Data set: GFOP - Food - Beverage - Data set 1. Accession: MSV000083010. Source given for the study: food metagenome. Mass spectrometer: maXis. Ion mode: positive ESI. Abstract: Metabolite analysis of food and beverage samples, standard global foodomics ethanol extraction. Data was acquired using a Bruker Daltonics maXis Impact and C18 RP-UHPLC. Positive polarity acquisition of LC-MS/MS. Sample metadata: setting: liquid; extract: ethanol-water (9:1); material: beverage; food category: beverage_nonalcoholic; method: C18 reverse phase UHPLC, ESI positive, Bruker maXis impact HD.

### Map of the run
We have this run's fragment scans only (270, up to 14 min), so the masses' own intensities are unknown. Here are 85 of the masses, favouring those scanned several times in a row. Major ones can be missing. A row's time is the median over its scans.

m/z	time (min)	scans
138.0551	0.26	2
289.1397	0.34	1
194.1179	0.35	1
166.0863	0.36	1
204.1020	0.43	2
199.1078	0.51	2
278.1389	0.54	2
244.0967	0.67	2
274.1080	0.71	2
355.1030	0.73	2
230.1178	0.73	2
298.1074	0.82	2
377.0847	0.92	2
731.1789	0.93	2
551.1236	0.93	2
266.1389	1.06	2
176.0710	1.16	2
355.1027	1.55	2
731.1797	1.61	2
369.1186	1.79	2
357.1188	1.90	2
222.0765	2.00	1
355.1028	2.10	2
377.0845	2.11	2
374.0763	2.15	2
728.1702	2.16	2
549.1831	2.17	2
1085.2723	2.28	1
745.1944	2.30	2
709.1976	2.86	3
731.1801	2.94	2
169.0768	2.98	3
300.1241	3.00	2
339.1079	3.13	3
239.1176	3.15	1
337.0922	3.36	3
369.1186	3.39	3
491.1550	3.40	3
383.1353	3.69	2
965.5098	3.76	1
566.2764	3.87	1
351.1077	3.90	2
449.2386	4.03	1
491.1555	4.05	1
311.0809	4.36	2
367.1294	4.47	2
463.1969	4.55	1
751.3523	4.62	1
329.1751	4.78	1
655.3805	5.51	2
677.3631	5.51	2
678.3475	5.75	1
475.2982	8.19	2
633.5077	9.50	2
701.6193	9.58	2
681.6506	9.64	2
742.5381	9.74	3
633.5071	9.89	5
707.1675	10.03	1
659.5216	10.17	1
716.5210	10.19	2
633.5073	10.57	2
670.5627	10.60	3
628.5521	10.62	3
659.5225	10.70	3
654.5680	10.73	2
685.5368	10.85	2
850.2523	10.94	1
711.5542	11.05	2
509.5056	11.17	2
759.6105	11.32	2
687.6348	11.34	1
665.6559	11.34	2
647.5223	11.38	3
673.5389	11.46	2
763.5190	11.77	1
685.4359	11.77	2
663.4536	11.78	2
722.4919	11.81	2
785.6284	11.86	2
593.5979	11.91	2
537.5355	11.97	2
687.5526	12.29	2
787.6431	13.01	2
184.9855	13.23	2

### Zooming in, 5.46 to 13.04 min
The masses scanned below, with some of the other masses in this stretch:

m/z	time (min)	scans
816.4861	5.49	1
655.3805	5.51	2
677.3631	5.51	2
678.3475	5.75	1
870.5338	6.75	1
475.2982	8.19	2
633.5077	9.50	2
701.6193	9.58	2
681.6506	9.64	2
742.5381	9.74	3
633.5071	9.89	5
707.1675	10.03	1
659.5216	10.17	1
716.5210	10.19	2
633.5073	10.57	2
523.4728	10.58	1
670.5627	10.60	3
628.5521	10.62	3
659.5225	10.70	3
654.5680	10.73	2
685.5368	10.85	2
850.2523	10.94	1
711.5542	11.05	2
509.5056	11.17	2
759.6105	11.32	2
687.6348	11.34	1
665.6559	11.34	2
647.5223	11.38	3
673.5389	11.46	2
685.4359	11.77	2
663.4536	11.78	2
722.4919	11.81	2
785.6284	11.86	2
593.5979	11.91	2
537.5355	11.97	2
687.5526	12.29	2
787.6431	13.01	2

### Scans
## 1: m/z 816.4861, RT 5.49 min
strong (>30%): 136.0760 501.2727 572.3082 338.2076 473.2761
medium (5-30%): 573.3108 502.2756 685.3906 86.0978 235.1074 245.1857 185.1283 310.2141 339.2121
Likely formula C41H65N7O10 ([M+H]+, ion C41H66N7O10+).
Assigned peaks:
- 572.3082 C29H42N5O7+
- 338.2076 C17H28N3O4+
- 310.2141 C16H28N3O3+
- 245.1857 C12H25N2O3+
- 185.1283 C9H17N2O2+
- 136.0760 C8H10NO+

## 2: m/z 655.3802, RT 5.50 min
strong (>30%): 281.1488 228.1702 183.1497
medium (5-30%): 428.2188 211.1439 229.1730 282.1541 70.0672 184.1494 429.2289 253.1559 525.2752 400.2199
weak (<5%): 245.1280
Likely formula C34H50N6O7 ([M+H]+, ion C34H51N6O7+).
Assigned peaks:
- 429.2289 C25H33O6+
- 428.2188 C23H30N3O5+
- 400.2199 C17H30N5O6+
- 281.1488 C12H19N5O3+•
- 253.1559 C13H21N2O3+
- 211.1439 C11H19N2O2+
- 183.1497 C10H19N2O+

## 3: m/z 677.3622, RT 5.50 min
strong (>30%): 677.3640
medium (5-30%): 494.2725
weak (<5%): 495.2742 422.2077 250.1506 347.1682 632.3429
Comes out with scan 2, and together they fit one molecule, C34H50N6O7, as [M+H]+ there and [M+Na]+ here. The ion is then C34H50N6NaO7+.
Assigned peaks:
- 677.3640 C34H50N6NaO7+ precursor
- 632.3429 C33H47N5NaO6+ (CH3NO lost)
- 494.2725 C22H39N4NaO7+•
- 347.1682 C12H23N6O6+

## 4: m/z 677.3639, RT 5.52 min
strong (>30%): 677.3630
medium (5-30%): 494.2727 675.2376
Elutes with scan 2, and together they fit one molecule, C34H50N6O7, as [M+H]+ there and [M+Na]+ here. That would make the ion C34H50N6NaO7+.
Assigned peaks:
- 677.3630 C34H50N6NaO7+ precursor
- 494.2727 C22H39N4NaO7+•

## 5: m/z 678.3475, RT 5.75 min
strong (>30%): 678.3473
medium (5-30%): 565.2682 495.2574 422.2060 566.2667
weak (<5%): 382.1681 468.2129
Ion formula probably C34H49N5NaO8+.
Assigned peaks:
- 678.3473 C34H49N5NaO8+ precursor
- 495.2574 C25H36N4NaO5+ (C9H13NO3 lost)

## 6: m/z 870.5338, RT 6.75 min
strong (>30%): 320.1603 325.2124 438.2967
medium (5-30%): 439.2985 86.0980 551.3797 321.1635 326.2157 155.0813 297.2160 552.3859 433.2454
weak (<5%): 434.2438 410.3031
Ion formula probably C45H72N7O10+.
Assigned peaks:
- 438.2967 C23H40N3O5+
- 325.2124 C17H29N2O4+
- 297.2160 C14H27N5O2+•
- 155.0813 C7H11N2O2+

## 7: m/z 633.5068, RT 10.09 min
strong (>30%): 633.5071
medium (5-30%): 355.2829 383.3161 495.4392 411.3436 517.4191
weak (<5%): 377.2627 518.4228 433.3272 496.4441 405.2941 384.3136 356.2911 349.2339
Ion formula C37H70NaO6+; adduct and structure open. A better scan would help confirm this.

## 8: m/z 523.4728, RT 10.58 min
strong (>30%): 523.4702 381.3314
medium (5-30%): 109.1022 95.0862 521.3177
Ion formula probably C33H63O4+.

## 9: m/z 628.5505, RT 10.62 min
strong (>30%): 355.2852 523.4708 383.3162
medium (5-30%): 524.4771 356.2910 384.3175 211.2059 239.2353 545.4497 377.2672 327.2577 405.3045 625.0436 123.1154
Ion formula probably C37H74NO6+.
Assigned peaks:
- 383.3162 C23H43O4+
- 355.2852 C21H39O4+
- 211.2059 C14H27O+

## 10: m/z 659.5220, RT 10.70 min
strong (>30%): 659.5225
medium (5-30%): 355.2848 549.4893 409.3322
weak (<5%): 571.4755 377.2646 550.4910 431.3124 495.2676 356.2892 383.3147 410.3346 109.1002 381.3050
Likely formula C39H72O6 ([M+Na]+, ion C39H72NaO6+). Likely class: Glycerolipids. A better scan would help confirm this.
Assigned peaks:
- 659.5225 C39H72NaO6+ precursor
- 571.4755 C37H63O4+
- 549.4893 C35H65O4+ (C4H7NaO2 lost)
- 409.3322 C25H45O4+
- 383.3147 C21H44NaO4+
- 355.2848 C21H39O4+

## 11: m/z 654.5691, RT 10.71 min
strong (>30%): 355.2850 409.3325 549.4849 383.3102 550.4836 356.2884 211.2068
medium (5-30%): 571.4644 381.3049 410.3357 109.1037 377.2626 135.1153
Appears at about the same time as scan 10, and together they fit one molecule, C39H72O6, as [M+Na]+ there and [M+NH4]+ here. The ion is then C39H76NO6+.

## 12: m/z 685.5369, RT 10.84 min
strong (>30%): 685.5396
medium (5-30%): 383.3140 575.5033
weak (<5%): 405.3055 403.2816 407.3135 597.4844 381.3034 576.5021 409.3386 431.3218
Likely formula C41H74O6 ([M+Na]+, ion C41H74NaO6+). Likely class: Glycerolipids.
Assigned peaks:
- 685.5396 C41H74NaO6+ precursor
- 407.3135 C23H44NaO4+
- 403.2816 C23H40NaO4+
- 383.3140 C21H44NaO4+

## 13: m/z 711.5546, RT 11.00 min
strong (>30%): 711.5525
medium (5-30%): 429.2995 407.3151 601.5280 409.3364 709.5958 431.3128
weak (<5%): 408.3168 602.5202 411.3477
Ion formula C43H76NaO6+; adduct and structure open. A better scan would help confirm this.

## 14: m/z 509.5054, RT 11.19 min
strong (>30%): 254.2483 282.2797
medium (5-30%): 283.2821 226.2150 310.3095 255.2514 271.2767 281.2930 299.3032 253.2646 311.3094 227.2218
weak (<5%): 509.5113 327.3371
Candidate ion formulas, none certain: C32H65N2O2+, score 0.28.

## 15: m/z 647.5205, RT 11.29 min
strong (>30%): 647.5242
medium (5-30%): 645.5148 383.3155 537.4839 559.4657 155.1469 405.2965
Ion formula probably C38H72NaO6+. A better scan would help confirm this.

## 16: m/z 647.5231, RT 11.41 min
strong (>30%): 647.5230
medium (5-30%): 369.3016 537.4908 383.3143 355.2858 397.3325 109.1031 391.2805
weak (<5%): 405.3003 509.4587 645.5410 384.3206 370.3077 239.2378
Ion formula probably C38H72NaO6+.
Assigned peaks:
- 647.5230 C38H72NaO6+ precursor
- 537.4908 C34H65O4+ (C4H7NaO2 lost)
- 509.4587 C32H61O4+ (C6H11NaO2 lost)
- 397.3325 C24H45O4+
- 383.3143 C21H44NaO4+
- 369.3016 C22H41O4+
- 355.2858 C21H39O4+
- 239.2378 C16H31O+

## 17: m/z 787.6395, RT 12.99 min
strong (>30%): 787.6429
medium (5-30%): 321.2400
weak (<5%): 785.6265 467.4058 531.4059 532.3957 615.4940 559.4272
Ion formula probably C47H88NaO7+.

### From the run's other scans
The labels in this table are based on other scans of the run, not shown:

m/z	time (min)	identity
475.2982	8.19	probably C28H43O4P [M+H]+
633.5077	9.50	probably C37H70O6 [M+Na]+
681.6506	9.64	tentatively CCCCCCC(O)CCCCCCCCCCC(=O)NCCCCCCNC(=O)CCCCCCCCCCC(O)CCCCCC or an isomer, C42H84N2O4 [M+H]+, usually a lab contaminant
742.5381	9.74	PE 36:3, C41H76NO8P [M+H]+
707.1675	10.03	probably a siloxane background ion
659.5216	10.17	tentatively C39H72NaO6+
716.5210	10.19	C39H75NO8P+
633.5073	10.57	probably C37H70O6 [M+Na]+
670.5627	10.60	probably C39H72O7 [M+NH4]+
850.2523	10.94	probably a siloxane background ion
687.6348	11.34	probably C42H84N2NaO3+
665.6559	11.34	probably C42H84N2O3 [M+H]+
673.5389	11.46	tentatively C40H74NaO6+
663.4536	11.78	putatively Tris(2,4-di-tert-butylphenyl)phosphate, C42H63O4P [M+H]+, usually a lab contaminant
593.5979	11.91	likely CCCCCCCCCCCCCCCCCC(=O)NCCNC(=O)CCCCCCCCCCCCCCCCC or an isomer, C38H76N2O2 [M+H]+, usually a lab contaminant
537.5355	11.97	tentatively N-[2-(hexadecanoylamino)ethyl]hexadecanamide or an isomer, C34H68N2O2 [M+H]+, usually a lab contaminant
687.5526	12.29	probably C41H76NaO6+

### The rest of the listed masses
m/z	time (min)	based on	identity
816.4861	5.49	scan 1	probably C41H65N7O10 [M+H]+
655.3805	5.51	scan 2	probably C34H50N6O7 [M+H]+
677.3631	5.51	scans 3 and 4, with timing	probably [M+Na]+ of the molecule that gives 655.3805 (C34H50N6O7)
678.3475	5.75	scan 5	tentatively C34H49N5NaO8+
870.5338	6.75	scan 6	tentatively C45H72N7O10+
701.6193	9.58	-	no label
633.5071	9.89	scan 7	probably C37H70NaO6+
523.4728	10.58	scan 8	tentatively C33H63O4+
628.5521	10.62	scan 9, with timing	probably [M+NH4]+ of the molecule that gives 633.5073 (C37H70O6)
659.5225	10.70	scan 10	probably C39H72O6 [M+Na]+
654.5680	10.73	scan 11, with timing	probably [M+NH4]+ of the molecule that gives 659.5225 (C39H72O6)
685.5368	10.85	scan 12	probably C41H74O6 [M+Na]+
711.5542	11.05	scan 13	probably C43H76NaO6+
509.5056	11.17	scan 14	no label
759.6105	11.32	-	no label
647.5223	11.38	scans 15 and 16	tentatively C38H72NaO6+
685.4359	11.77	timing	probably [M+Na]+ of the molecule that gives 663.4536 (putatively Tris(2,4-di-tert-butylphenyl)phosphate), usually a lab contaminant
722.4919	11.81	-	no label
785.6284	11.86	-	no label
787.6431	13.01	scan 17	tentatively C47H88NaO7+

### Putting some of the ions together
- At 5.51 min, 2 masses probably come from one molecule, C34H50N6O7: 655.3805 [M+H]+ and 677.3631 [M+Na]+.
- At 10.57 min, 2 masses probably come from one molecule, C37H70O6: 633.5073 [M+Na]+ and 628.5521 [M+NH4]+.
- At 10.70 min, 2 masses probably come from one molecule, C39H72O6: 659.5225 [M+Na]+ and 654.5680 [M+NH4]+.
- At 11.78 min, 2 masses probably come from one molecule, putatively Tris(2,4-di-tert-butylphenyl)phosphate (C42H63O4P), usually a lab contaminant: 663.4536 [M+H]+ and 685.4359 [M+Na]+.